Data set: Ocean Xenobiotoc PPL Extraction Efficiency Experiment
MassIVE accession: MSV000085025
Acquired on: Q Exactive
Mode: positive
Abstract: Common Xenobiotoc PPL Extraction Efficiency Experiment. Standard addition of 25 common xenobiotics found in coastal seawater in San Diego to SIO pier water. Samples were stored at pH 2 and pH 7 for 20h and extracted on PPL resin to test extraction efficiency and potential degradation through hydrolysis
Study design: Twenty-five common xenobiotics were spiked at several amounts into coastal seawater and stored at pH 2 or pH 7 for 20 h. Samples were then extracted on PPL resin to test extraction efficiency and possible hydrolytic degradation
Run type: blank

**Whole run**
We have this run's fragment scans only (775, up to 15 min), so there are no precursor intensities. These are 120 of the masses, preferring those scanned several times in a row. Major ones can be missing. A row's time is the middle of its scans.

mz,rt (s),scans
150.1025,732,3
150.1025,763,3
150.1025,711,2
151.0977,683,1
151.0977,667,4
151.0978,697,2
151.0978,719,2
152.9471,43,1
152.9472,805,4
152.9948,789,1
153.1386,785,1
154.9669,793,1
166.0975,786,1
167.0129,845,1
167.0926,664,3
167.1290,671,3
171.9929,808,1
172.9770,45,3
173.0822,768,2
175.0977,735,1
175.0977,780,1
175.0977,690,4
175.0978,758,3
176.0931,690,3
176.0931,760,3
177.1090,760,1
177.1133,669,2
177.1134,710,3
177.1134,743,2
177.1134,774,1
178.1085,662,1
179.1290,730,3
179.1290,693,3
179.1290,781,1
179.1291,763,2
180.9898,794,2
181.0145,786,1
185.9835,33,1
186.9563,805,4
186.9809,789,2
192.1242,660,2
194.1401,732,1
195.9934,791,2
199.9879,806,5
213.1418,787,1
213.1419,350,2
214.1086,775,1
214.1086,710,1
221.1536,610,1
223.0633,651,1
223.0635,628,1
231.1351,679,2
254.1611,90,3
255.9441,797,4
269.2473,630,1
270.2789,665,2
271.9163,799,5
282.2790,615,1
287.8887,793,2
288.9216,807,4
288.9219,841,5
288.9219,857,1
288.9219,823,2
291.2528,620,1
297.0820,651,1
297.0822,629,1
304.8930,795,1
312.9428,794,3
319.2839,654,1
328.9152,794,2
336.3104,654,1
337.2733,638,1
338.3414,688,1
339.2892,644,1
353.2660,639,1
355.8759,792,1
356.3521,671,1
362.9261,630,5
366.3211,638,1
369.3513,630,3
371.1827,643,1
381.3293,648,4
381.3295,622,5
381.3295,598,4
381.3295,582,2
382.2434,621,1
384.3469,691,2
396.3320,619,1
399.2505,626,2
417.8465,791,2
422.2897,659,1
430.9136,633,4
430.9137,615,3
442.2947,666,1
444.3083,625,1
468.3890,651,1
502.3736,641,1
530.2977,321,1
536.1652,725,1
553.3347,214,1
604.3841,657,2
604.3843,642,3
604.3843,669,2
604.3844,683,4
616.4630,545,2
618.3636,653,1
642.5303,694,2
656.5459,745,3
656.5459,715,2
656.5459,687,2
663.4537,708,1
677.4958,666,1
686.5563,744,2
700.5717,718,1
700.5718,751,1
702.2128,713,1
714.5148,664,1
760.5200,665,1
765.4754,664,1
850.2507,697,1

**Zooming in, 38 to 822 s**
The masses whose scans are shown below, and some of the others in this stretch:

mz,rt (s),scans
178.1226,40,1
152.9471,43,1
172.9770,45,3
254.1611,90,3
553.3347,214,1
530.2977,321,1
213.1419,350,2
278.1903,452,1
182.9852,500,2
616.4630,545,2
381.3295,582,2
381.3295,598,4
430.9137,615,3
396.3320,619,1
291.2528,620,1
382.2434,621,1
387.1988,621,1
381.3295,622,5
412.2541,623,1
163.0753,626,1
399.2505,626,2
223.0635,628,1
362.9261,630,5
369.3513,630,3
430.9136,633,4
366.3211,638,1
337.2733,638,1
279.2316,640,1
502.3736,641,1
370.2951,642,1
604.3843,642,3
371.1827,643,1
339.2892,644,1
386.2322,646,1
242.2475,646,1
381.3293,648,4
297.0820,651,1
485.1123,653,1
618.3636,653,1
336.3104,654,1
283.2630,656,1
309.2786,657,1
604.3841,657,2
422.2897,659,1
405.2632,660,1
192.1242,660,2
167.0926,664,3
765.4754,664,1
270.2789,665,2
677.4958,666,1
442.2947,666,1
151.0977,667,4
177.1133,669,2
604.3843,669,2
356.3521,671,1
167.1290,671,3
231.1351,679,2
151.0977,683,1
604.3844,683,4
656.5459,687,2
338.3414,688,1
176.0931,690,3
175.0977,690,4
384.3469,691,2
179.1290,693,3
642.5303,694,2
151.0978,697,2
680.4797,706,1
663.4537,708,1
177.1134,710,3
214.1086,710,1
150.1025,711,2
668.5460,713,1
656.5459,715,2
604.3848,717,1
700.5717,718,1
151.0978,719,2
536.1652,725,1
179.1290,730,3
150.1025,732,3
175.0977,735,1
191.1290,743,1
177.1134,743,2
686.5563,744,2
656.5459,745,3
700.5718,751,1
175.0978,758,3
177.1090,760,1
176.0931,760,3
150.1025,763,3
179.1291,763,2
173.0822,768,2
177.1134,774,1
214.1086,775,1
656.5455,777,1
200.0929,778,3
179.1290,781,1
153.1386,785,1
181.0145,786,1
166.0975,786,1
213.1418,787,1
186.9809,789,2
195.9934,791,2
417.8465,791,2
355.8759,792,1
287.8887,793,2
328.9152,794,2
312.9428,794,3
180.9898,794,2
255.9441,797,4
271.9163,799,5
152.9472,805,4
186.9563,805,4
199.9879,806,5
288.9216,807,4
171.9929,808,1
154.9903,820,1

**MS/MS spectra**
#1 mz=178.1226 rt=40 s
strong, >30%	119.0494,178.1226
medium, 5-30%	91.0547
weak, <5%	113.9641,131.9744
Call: The ion is C11H16NO+.
Peak formulas, by exact mass:
178.1226 = C11H16NO+ (precursor)
119.0494 = C8H7O+ (loss of C3H9N)
91.0547 = C7H7+ (loss of C4H9NO)
Ranked candidates for C11H16NO [M]+:
trimethyl(phenacyl)azanium, C[N+](C)(C)CC(=O)c1ccccc1 (14%)
(2-formylphenyl)methyl-trimethylazanium, C[N+](C)(C)Cc1ccccc1C=O (9%)
trimethyl-(4-methylbenzoyl)azanium, Cc1ccc(C(=O)[N+](C)(C)C)cc1 (7%)
[(E)-2-(4-hydroxyphenyl)ethenyl]-trimethylazanium, C[N+](C)(C)C=Cc1ccc(O)cc1 (6%)
not listed (64%)

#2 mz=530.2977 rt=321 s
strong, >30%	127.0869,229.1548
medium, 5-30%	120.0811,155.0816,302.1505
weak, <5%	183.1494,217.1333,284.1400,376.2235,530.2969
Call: C27H40N5O6+; most likely C27H39N5O6 as [M+H]+. No structure assigned.
Peak formulas, by exact mass:
530.2969 = C27H40N5O6+ (precursor)
376.2235 = C20H30N3O4+
302.1505 = C16H20N3O3+
229.1548 = C11H21N2O3+
155.0816 = C7H11N2O2+
127.0869 = C6H11N2O+
120.0811 = C8H10N+
Ranked candidates for C27H39N5O6 [M+H]+:
CCC(C)C(NC(=O)C1CCCN1C(=O)C(Cc1ccccc1)NC(=O)C1CCCN1C(=O)CN)C(=O)O (49%)
CC(C)CC(NC(=O)C1CCCN1C(=O)C(Cc1ccccc1)NC(=O)C1CCCN1C(=O)CN)C(=O)O (21%)
not listed (30%)

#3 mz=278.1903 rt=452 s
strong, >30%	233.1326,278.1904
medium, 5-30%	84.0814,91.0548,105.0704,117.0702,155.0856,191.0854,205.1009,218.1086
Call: The ion is C20H24N+. Class: Dibenzocycloheptenes.
Peak formulas, by exact mass:
278.1904 = C20H24N+ (precursor)
233.1326 = C18H17+ (loss of C2H7N)
191.0854 = C15H11+ (loss of C5H13N)
155.0856 = C12H11+
117.0702 = C9H9+
105.0704 = C8H9+
91.0548 = C7H7+
84.0814 = C5H10N+

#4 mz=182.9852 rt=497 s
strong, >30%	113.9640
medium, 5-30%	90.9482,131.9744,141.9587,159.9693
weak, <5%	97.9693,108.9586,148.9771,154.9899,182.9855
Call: Reads as inorganic or metal-containing ion.

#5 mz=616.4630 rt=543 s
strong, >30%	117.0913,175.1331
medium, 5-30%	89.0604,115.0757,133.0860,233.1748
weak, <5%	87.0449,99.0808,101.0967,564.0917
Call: [M+NH4]+ of C30H62O11: PPG (10), CC(O)COC(C)COC(C)COC(C)COC(C)COC(C)COC(C)COC(C)COC(C)COC(C)CO, or an isomer much like it. Class: Organooxygen compounds.
Peak formulas, by exact mass:
233.1748 = C12H25O4+
175.1331 = C9H19O3+
133.0860 = C6H13O3+
117.0913 = C6H13O2+
115.0757 = C6H11O2+
101.0967 = C6H13O+
99.0808 = C6H11O+
89.0604 = C4H9O2+
87.0449 = C4H7O2+
Ranked candidates for C30H62O11 [M+NH4]+:
PPG (10), CC(O)COC(C)COC(C)COC(C)COC(C)COC(C)COC(C)COC(C)COC(C)COC(C)CO (47%)
CC(O)COC(C)COC(C)COC(C)COC(C)COCC(C)OCC(C)OCC(C)OCC(C)OCC(C)O (10%)
not listed (43%)

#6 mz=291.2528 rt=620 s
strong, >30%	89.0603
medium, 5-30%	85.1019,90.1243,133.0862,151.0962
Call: C16H35O4+; most likely C16H34O4 as [M+H]+. No structure assigned. Class: Organooxygen compounds.
Peak formulas, by exact mass:
151.0962 = C6H15O4+
85.1019 = C6H13+

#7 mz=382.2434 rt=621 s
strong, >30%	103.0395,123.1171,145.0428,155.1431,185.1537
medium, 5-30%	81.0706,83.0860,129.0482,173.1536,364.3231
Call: By mass alone: 123.1171 C9H15+, 103.0395 C4H7O3+, 83.0860 C6H11+, 81.0706 C6H9+.

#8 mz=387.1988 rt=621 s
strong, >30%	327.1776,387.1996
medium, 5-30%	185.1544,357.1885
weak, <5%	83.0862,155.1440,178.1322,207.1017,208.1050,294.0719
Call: Ion formula probably C17H32NaO8+.

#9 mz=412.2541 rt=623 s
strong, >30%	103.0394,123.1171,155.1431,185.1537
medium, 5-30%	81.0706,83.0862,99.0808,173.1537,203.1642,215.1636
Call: C18H38NO9+; most likely C18H34O9 as [M+NH4]+. No structure assigned.
Peak formulas, by exact mass:
203.1642 = C11H23O3+
185.1537 = C11H21O2+
173.1537 = C10H21O2+
155.1431 = C10H19O+
123.1171 = C9H15+
103.0394 = C4H7O3+
99.0808 = C6H11O+
83.0862 = C6H11+
81.0706 = C6H9+

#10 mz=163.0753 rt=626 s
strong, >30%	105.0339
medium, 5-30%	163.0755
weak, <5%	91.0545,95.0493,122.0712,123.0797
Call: C10H11O2+; most likely C10H10O2 as [M+H]+. No structure assigned.
Peak formulas, by exact mass:
163.0755 = C10H11O2+ (precursor)
105.0339 = C7H5O+ (loss of C3H6O)
Ranked candidates for C10H10O2 [M+H]+:
Allyl benzoate, C=CCOC(=O)c1ccccc1 (37%)
Benzoylacetone, CC(=O)CC(=O)c1ccccc1 (25%)
1-(7-methoxycyclohepta-1,3,4,6-tetraen-1-yl)ethanone, COC1=CC=C=CC=C1C(C)=O (10%)
not listed (28%)

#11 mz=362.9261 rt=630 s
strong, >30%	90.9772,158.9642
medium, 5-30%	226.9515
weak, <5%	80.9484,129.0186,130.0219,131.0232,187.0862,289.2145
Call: Reads as salt cluster ion.

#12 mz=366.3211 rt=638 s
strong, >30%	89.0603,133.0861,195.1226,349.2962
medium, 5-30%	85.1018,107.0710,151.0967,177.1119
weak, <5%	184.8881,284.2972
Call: C19H44NO5+; most likely C19H40O5 as [M+NH4]+. No structure assigned. Class: Organooxygen compounds.
Peak formulas, by exact mass:
349.2962 = C19H41O5+ (loss of NH3)
195.1226 = C8H19O5+
151.0967 = C6H15O4+
107.0710 = C4H11O3+
85.1018 = C6H13+
Ranked candidates for C19H40O5 [M+NH4]+:
2-[2-[2-(2-undecoxyethoxy)ethoxy]ethoxy]ethanol, CCCCCCCCCCCOCCOCCOCCOCCO (49%)
not listed (51%)

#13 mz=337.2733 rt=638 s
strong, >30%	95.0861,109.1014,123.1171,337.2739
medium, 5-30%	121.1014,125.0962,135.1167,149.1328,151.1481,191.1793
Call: The ion is C21H37O3+.
Peak formulas, by exact mass:
337.2739 = C21H37O3+ (precursor)
191.1793 = C14H23+
151.1481 = C11H19+
149.1328 = C11H17+
135.1167 = C10H15+
125.0962 = C8H13O+
123.1171 = C9H15+
121.1014 = C9H13+
109.1014 = C8H13+
95.0861 = C7H11+

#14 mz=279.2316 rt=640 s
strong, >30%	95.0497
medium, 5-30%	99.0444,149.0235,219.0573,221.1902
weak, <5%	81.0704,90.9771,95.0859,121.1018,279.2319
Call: The ion is C18H31O2+.
Peak formulas, by exact mass:
279.2319 = C18H31O2+ (precursor)
221.1902 = C15H25O+ (loss of C3H6O)
99.0444 = C5H7O2+
95.0497 = C6H7O+

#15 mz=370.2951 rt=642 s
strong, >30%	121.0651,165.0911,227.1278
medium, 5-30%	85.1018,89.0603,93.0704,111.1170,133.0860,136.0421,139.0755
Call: C21H40NO4+; most likely C21H36O4 as [M+NH4]+. No structure assigned. Class: Phenol ethers.
Peak formulas, by exact mass:
227.1278 = C12H19O4+
165.0911 = C10H13O2+
139.0755 = C8H11O2+
121.0651 = C8H9O+
111.1170 = C8H15+
93.0704 = C7H9+
85.1018 = C6H13+
Ranked candidates for C21H36O4 [M+NH4]+:
CCCCCCC(C)(C)c1ccc(OCCOCCOCCO)cc1 (29%)
not listed (71%)

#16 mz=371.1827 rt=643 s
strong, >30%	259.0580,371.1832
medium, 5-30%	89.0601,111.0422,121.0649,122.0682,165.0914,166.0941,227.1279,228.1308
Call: Ion formula probably C20H28NaO5+.
Peak formulas, by exact mass:
371.1832 = C20H28NaO5+ (precursor)
259.0580 = C12H12NaO5+
227.1279 = C12H19O4+
165.0914 = C10H13O2+
121.0649 = C8H9O+
111.0422 = C4H8NaO2+

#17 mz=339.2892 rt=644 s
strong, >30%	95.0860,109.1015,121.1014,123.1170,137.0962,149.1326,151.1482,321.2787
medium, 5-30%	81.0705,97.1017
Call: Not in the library, but it fragments like FA 18:2 offset by +58.0419 = +C3H6O. Ion C21H39O3+, neutral C21H38O3. The formula is firmer than the structure.
Peak formulas, by exact mass:
321.2787 = C21H37O2+ (loss of H2O)
151.1482 = C11H19+
149.1326 = C11H17+
137.0962 = C9H13O+
123.1170 = C9H15+
121.1014 = C9H13+
109.1015 = C8H13+
97.1017 = C7H13+
95.0860 = C7H11+
81.0705 = C6H9+

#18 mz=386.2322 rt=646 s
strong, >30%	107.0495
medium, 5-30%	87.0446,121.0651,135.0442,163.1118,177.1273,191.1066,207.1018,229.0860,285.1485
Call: The ion is C23H32NO4+.
Peak formulas, by exact mass:
285.1485 = C18H21O3+
229.0860 = C14H13O3+
207.1018 = C12H15O3+
191.1066 = C12H15O2+
177.1273 = C12H17O+
163.1118 = C11H15O+
135.0442 = C8H7O2+
121.0651 = C8H9O+
107.0495 = C7H7O+
87.0446 = C4H7O2+

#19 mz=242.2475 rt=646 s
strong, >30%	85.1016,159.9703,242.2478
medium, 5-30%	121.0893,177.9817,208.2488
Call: Ion formula probably C15H32NO+.

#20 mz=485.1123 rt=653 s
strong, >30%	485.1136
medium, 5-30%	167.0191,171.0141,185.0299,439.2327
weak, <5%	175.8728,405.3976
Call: The ion is C23H21F3N2NaO3S+. Another ion of the same compound would help confirm this.
Peak formulas, by exact mass:
485.1136 = C23H21F3N2NaO3S+ (precursor)
185.0299 = C6H5F3N2Na+
171.0141 = C5H3F3N2Na+

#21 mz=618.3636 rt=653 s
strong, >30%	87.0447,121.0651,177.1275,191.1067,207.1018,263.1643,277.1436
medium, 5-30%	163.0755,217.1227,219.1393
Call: C34H52NO9+; most likely C34H48O9 as [M+NH4]+. No structure assigned.
Peak formulas, by exact mass:
277.1436 = C16H21O4+
263.1643 = C16H23O3+
219.1393 = C14H19O2+
217.1227 = C14H17O2+
207.1018 = C12H15O3+
191.1067 = C12H15O2+
177.1275 = C12H17O+
163.0755 = C10H11O2+
121.0651 = C8H9O+
87.0447 = C4H7O2+

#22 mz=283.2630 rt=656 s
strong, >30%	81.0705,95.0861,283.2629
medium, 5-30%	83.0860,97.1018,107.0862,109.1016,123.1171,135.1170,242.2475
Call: [M+H]+ of C18H34O2. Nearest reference: FA 18:1; the fit is partial.
Peak formulas, by exact mass:
283.2629 = C18H35O2+ (precursor)
135.1170 = C10H15+
123.1171 = C9H15+
109.1016 = C8H13+
107.0862 = C8H11+
97.1018 = C7H13+
95.0861 = C7H11+
83.0860 = C6H11+
81.0705 = C6H9+

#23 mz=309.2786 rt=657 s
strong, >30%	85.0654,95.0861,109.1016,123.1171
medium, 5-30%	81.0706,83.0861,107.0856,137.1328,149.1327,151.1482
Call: C20H37O2+; most likely C20H36O2 as [M+H]+. No structure assigned.
Peak formulas, by exact mass:
151.1482 = C11H19+
149.1327 = C11H17+
137.1328 = C10H17+
123.1171 = C9H15+
109.1016 = C8H13+
107.0856 = C8H11+
95.0861 = C7H11+
85.0654 = C5H9O+
83.0861 = C6H11+
81.0706 = C6H9+

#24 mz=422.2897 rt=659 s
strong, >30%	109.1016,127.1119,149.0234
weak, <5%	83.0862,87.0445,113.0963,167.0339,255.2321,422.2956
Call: Ion formula probably C24H40NO5+.
Peak formulas, by exact mass:
422.2956 = C24H40NO5+ (precursor)
149.0234 = C8H5O3+
127.1119 = C8H15O+
113.0963 = C7H13O+
109.1016 = C8H13+

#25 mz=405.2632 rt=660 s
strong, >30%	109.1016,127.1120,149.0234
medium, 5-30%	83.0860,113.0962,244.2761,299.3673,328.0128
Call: C24H37O5+; most likely C24H36O5 as [M+H]+. No structure assigned. Class: Benzene and substituted derivatives.
Peak formulas, by exact mass:
149.0234 = C8H5O3+
127.1120 = C8H15O+
113.0962 = C7H13O+
109.1016 = C8H13+
83.0860 = C6H11+

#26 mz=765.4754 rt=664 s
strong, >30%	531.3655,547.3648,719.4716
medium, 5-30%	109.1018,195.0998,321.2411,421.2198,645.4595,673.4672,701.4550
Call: Neutral losses: CH2O2 to 719.4716. By mass alone: 109.1018 C8H13+.

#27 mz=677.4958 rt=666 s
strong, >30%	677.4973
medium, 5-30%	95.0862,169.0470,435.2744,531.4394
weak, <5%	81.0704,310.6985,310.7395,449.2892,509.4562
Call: Ion formula probably C38H70NaO8+.
Peak formulas, by exact mass:
677.4973 = C38H70NaO8+ (precursor)
531.4394 = C32H60NaO4+
449.2892 = C24H42NaO6+
435.2744 = C23H40NaO6+
169.0470 = C6H10NaO4+
95.0862 = C7H11+
81.0704 = C6H9+

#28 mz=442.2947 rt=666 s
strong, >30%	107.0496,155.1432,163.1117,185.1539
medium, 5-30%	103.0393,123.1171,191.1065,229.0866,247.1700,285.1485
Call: C27H40NO4+; most likely C27H36O4 as [M+NH4]+. No structure assigned.
Peak formulas, by exact mass:
285.1485 = C18H21O3+
247.1700 = C16H23O2+
229.0866 = C14H13O3+
191.1065 = C12H15O2+
185.1539 = C11H21O2+
163.1117 = C11H15O+
155.1432 = C10H19O+
123.1171 = C9H15+
107.0496 = C7H7O+
103.0393 = C4H7O3+

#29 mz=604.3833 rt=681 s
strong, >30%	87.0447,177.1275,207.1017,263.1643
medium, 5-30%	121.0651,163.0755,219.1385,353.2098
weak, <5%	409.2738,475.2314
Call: Likely Cc1cc(CCC(=O)OCCOCCOCCOC(=O)CCc2cc(C)c(O)c(C(C)(C)C)c2)cc(C(C)(C)C)c1O (C34H50O8, [M+NH4]+). Class: Benzene and substituted derivatives.
Peak formulas, by exact mass:
263.1643 = C16H23O3+ (*CCOC(=O)CCc1cc(C)c(O)c(C(C)(C)C)c1)
219.1385 = C14H19O2+ (*C(=O)CCc1cc(C)c(O)c(C(C)(C)C)c1)
207.1017 = C12H15O3+
177.1275 = C12H17O+ (*Cc1cc(C)c(O)c(C(C)(C)C)c1)
163.0755 = C10H11O2+
121.0651 = C8H9O+
87.0447 = C4H7O2+
Ranked candidates for C34H50O8 [M+NH4]+:
Cc1cc(CCC(=O)OCCOCCOCCOC(=O)CCc2cc(C)c(O)c(C(C)(C)C)c2)cc(C(C)(C)C)c1O (84%)
not listed (16%)

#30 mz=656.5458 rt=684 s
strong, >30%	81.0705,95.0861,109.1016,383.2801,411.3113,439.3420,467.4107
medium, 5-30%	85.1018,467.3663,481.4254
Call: Ion formula probably C38H74NO7+.
Peak formulas, by exact mass:
481.4254 = C30H57O4+
467.4107 = C29H55O4+
439.3420 = C26H47O5+
411.3113 = C24H43O5+
383.2801 = C22H39O5+
109.1016 = C8H13+
95.0861 = C7H11+
85.1018 = C6H13+
81.0705 = C6H9+

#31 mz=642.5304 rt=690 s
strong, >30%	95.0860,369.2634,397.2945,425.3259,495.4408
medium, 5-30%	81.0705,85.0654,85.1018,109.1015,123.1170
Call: Ion formula probably C37H72NO7+.
Peak formulas, by exact mass:
495.4408 = C31H59O4+
123.1170 = C9H15+
109.1015 = C8H13+
95.0860 = C7H11+
85.1018 = C6H13+
85.0654 = C5H9O+
81.0705 = C6H9+

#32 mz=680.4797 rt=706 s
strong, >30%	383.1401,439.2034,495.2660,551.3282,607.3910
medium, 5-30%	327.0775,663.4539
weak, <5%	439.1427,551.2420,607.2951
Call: Likely Tris(2,4-di-tert-butylphenyl)phosphate, CC(C)(C)c1ccc(OP(=O)(Oc2ccc(C(C)(C)C)cc2C(C)(C)C)Oc2ccc(C(C)(C)C)cc2C(C)(C)C)c(C(C)(C)C)c1 (C42H63O4P, [M+NH4]+). Class: Organic phosphoric acids and derivatives.
Peak formulas, by exact mass:
663.4539 = C42H64O4P+ (loss of NH3)
607.3910 = C38H56O4P+ (loss of C4H11N)
551.3282 = C34H48O4P+
495.2660 = C30H40O4P+
439.2034 = C26H32O4P+
Ranked candidates for C42H63O4P [M+NH4]+:
Tris(2,4-di-tert-butylphenyl)phosphate, CC(C)(C)c1ccc(OP(=O)(Oc2ccc(C(C)(C)C)cc2C(C)(C)C)Oc2ccc(C(C)(C)C)cc2C(C)(C)C)c(C(C)(C)C)c1 (83%)
not listed (17%)

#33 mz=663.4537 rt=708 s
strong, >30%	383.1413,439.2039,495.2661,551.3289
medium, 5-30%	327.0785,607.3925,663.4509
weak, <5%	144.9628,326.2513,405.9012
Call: Elutes with scan 32, and the two masses fit one molecule, C42H63O4P, as [M+NH4]+ there and [M+H]+ here. Likely Tris(2,4-di-tert-butylphenyl)phosphate, CC(C)(C)c1ccc(OP(=O)(Oc2ccc(C(C)(C)C)cc2C(C)(C)C)Oc2ccc(C(C)(C)C)cc2C(C)(C)C)c(C(C)(C)C)c1 (C42H63O4P, [M+H]+). Class: Organic phosphoric acids and derivatives.
Peak formulas, by exact mass:
663.4509 = C42H64O4P+ (precursor)
607.3925 = C38H56O4P+ (loss of C4H8)
551.3289 = C34H48O4P+
495.2661 = C30H40O4P+
439.2039 = C26H32O4P+
383.1413 = C22H24O4P+
327.0785 = C18H16O4P+
Ranked candidates for C42H63O4P [M+H]+:
Tris(2,4-di-tert-butylphenyl)phosphate, CC(C)(C)c1ccc(OP(=O)(Oc2ccc(C(C)(C)C)cc2C(C)(C)C)Oc2ccc(C(C)(C)C)cc2C(C)(C)C)c(C(C)(C)C)c1 (77%)
tris(3,5-ditert-butylphenyl) phosphate, CC(C)(C)c1cc(OP(=O)(Oc2cc(C(C)(C)C)cc(C(C)(C)C)c2)Oc2cc(C(C)(C)C)cc(C(C)(C)C)c2)cc(C(C)(C)C)c1 (4%)
not listed (19%)

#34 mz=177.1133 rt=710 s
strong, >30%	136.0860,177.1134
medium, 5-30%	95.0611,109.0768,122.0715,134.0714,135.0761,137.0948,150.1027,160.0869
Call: The ion is C9H13N4+.
Peak formulas, by exact mass:
177.1134 = C9H13N4+ (precursor)
160.0869 = C9H10N3+ (loss of NH3)
150.1027 = C8H12N3+ (loss of HCN)
137.0948 = C7H11N3+•
134.0714 = C7H8N3+ (loss of C2H5N)
122.0715 = C6H8N3+ (loss of C3H5N)
109.0768 = C6H9N2+ (loss of C3H4N2)
95.0611 = C5H7N2+ (loss of C4H6N2)

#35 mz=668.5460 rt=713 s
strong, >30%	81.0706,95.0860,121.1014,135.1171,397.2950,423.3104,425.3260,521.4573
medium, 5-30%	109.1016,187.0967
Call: Ion formula probably C39H74NO7+.
Peak formulas, by exact mass:
521.4573 = C33H61O4+
425.3260 = C25H45O5+
423.3104 = C25H43O5+
397.2950 = C23H41O5+
187.0967 = C9H15O4+
135.1171 = C10H15+
121.1014 = C9H13+
109.1016 = C8H13+
95.0860 = C7H11+
81.0706 = C6H9+

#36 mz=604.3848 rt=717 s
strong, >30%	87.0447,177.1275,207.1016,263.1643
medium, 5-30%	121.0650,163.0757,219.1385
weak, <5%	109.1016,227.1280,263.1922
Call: Likely Cc1cc(CCC(=O)OCCOCCOCCOC(=O)CCc2cc(C)c(O)c(C(C)(C)C)c2)cc(C(C)(C)C)c1O (C34H50O8, [M+NH4]+). Class: Benzene and substituted derivatives.
Peak formulas, by exact mass:
263.1643 = C16H23O3+ (*CCOC(=O)CCc1cc(C)c(O)c(C(C)(C)C)c1)
227.1280 = C12H19O4+
219.1385 = C14H19O2+ (*C(=O)CCc1cc(C)c(O)c(C(C)(C)C)c1)
207.1016 = C12H15O3+
177.1275 = C12H17O+ (*Cc1cc(C)c(O)c(C(C)(C)C)c1)
163.0757 = C10H11O2+
121.0650 = C8H9O+
87.0447 = C4H7O2+
Ranked candidates for C34H50O8 [M+NH4]+:
Cc1cc(CCC(=O)OCCOCCOCCOC(=O)CCc2cc(C)c(O)c(C(C)(C)C)c2)cc(C(C)(C)C)c1O (84%)
not listed (16%)

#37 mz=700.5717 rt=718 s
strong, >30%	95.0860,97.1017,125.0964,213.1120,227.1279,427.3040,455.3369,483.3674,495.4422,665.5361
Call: Ion formula probably C40H78NO8+.
Peak formulas, by exact mass:
665.5361 = C40H73O7+ (loss of H2O + NH3)
495.4422 = C31H59O4+
455.3369 = C26H47O6+
227.1279 = C12H19O4+
213.1120 = C11H17O4+
125.0964 = C8H13O+
97.1017 = C7H13+
95.0860 = C7H11+

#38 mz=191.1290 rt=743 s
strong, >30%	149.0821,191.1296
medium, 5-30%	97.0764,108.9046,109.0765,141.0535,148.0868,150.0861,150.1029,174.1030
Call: C10H15N4+; most likely C10H14N4 as [M+H]+. No structure assigned.
Peak formulas, by exact mass:
191.1296 = C10H15N4+ (precursor)
174.1030 = C10H12N3+ (loss of NH3)
150.1029 = C8H12N3+ (loss of C2H3N)
149.0821 = C7H9N4+ (loss of C3H6)
148.0868 = C8H10N3+ (loss of C2H5N)
109.0765 = C6H9N2+ (loss of C4H6N2)
97.0764 = C5H9N2+ (loss of C5H6N2)

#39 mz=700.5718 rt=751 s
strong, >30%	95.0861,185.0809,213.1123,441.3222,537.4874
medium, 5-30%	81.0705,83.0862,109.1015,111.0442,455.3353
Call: The ion is C40H78NO8+.
Peak formulas, by exact mass:
441.3222 = C25H45O6+
213.1123 = C11H17O4+
185.0809 = C9H13O4+
111.0442 = C6H7O2+
109.1015 = C8H13+
95.0861 = C7H11+
83.0862 = C6H11+
81.0705 = C6H9+

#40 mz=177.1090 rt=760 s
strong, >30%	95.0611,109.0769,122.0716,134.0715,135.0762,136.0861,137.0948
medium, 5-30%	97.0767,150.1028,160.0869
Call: Unassigned.

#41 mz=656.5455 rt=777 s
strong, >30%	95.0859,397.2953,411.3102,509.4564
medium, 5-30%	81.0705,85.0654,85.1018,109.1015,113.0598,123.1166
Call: Ion formula probably C38H74NO7+.
Peak formulas, by exact mass:
509.4564 = C32H61O4+
397.2953 = C23H41O5+
123.1166 = C9H15+
113.0598 = C6H9O2+
109.1015 = C8H13+
95.0859 = C7H11+
85.1018 = C6H13+
85.0654 = C5H9O+
81.0705 = C6H9+

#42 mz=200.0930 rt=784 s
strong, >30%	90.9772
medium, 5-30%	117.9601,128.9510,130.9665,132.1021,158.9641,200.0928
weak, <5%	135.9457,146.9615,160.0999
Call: The ion is C10H10N5+. This scan alone may not settle the call. Much of the strong signal is not assigned to this ion.

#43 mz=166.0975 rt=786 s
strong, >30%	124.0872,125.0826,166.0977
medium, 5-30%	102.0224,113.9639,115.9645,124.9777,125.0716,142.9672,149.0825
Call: C8H12N3O+; most likely C8H11N3O as [M+H]+. No structure assigned.
Peak formulas, by exact mass:
166.0977 = C8H12N3O+ (precursor)
125.0716 = C6H9N2O+ (loss of C2H3N)
124.0872 = C6H10N3+ (loss of C2H2O)
Ranked candidates for C8H11N3O [M+H]+:
1-(4,6-dimethyl-1,3,5-triazin-2-yl)propan-2-one, CC(=O)Cc1nc(C)nc(C)n1 (9%)
N-(4,6-dimethylpyrimidin-2-yl)acetamide, CC(=O)Nc1nc(C)cc(C)n1 (5%)
not listed (86%)

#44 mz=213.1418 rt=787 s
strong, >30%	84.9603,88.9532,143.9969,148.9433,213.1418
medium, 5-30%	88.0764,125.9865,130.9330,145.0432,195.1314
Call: Neutral losses: H2O to 195.1314.

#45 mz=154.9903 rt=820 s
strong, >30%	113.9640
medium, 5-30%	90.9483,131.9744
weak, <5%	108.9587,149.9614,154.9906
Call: Reads as inorganic or metal-containing ion.

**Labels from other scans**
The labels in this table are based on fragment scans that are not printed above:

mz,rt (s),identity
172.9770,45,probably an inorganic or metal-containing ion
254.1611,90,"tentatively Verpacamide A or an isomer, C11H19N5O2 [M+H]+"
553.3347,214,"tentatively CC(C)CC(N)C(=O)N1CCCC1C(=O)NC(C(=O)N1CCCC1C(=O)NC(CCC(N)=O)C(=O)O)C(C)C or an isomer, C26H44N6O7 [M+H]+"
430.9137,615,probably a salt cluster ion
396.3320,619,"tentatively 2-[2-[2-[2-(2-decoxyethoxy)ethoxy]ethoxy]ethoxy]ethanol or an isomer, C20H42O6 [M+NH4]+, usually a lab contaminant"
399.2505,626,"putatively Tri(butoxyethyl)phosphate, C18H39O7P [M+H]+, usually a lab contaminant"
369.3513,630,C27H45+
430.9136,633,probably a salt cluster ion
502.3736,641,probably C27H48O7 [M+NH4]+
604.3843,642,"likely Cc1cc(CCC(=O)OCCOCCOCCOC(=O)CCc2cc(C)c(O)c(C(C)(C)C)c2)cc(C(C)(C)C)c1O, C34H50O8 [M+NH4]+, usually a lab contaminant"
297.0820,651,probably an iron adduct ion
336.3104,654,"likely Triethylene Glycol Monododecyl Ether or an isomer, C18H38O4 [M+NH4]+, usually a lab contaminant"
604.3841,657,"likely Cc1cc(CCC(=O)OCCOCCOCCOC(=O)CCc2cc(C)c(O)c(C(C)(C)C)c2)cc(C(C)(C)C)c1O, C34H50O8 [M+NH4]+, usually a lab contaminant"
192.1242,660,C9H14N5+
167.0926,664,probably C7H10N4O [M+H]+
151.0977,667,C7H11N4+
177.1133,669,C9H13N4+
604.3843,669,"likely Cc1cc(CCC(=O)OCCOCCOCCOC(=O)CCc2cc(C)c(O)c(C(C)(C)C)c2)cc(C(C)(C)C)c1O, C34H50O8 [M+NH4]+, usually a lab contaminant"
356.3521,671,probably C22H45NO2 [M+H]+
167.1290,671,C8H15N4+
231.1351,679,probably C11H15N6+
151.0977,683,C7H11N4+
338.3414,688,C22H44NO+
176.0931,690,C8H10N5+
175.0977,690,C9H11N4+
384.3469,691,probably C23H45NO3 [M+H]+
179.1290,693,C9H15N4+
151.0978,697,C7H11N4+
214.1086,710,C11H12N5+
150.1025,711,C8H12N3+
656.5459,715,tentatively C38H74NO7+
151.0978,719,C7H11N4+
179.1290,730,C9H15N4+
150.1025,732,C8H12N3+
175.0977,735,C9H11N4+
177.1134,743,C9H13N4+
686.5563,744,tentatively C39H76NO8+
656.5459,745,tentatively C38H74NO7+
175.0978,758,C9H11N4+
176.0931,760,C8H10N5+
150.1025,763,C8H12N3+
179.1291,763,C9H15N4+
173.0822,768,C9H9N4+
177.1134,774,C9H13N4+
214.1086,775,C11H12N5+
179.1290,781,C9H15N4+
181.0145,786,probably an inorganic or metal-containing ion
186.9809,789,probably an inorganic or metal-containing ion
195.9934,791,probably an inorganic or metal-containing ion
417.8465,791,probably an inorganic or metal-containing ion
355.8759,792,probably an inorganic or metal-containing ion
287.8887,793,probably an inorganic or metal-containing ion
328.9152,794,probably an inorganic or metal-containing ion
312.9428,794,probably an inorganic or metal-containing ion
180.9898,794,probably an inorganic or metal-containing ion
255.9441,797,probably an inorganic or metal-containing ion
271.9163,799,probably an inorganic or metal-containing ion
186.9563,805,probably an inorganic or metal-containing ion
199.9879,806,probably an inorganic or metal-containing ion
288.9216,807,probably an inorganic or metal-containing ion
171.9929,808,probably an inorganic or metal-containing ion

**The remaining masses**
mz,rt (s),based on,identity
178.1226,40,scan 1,C11H16NO+
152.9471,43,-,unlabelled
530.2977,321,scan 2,probably C27H39N5O6 [M+H]+
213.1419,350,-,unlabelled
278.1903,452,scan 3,C20H24N+
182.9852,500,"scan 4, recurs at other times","probably an inorganic or metal-containing ion (perhaps background, or a peak's tail)"
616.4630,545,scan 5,"PPG (10) or an isomer, C30H62O11 [M+NH4]+, usually a lab contaminant"
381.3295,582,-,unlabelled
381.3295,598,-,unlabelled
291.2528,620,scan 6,probably C16H34O4 [M+H]+
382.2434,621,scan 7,unlabelled
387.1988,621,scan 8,tentatively C17H32NaO8+
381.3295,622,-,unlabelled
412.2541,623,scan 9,probably C18H34O9 [M+NH4]+
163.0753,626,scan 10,probably C10H10O2 [M+H]+
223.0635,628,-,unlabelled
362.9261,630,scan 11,probably a salt cluster ion
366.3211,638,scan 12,probably C19H40O5 [M+NH4]+
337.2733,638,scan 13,C21H37O3+
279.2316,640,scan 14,C18H31O2+
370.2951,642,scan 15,probably C21H36O4 [M+NH4]+
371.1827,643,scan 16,tentatively C20H28NaO5+
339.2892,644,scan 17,C21H39O3+
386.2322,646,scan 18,C23H32NO4+
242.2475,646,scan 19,tentatively C15H32NO+
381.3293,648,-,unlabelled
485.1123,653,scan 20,probably C23H21F3N2NaO3S+
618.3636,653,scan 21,probably C34H48O9 [M+NH4]+
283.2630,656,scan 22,"tentatively FA 18:1 or an isomer, C18H34O2 [M+H]+"
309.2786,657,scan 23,probably C20H36O2 [M+H]+
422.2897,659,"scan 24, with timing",probably [M+NH4]+ of the molecule that gives 405.2632 (C24H36O5)
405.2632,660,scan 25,probably C24H36O5 [M+H]+
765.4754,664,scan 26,unlabelled
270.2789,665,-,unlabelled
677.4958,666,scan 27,tentatively C38H70NaO8+
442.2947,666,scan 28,probably C27H36O4 [M+NH4]+
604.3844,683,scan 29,"likely Cc1cc(CCC(=O)OCCOCCOCCOC(=O)CCc2cc(C)c(O)c(C(C)(C)C)c2)cc(C(C)(C)C)c1O, C34H50O8 [M+NH4]+, usually a lab contaminant"
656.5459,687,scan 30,tentatively C38H74NO7+
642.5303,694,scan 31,tentatively C37H72NO7+
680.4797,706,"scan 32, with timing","probably [M+NH4]+ of the molecule that gives 663.4537 (likely Tris(2,4-di-tert-butylphenyl)phosphate), usually a lab contaminant"
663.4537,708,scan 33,"likely Tris(2,4-di-tert-butylphenyl)phosphate, C42H63O4P [M+H]+, usually a lab contaminant"
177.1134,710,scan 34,C9H13N4+
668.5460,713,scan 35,tentatively C39H74NO7+
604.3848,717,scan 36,"likely Cc1cc(CCC(=O)OCCOCCOCCOC(=O)CCc2cc(C)c(O)c(C(C)(C)C)c2)cc(C(C)(C)C)c1O, C34H50O8 [M+NH4]+, usually a lab contaminant"
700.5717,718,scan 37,tentatively C40H78NO8+
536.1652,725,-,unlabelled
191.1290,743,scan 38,probably C10H14N4 [M+H]+
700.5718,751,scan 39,C40H78NO8+
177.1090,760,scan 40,unlabelled
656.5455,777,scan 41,tentatively C38H74NO7+
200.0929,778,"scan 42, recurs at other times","probably C10H10N5+ (the spectrum may be mixed) (perhaps background, or a peak's tail)"
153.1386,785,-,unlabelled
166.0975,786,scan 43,probably C8H11N3O [M+H]+
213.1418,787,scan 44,unlabelled
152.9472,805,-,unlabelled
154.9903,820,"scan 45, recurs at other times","probably an inorganic or metal-containing ion (perhaps background, or a peak's tail)"

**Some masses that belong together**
- At 660 s, 2 masses probably come from one molecule, C24H36O5: 405.2632 [M+H]+ and 422.2897 [M+NH4]+.
- At 708 s, 2 masses probably come from one molecule, likely Tris(2,4-di-tert-butylphenyl)phosphate (C42H63O4P), usually a lab contaminant: 663.4537 [M+H]+ and 680.4797 [M+NH4]+.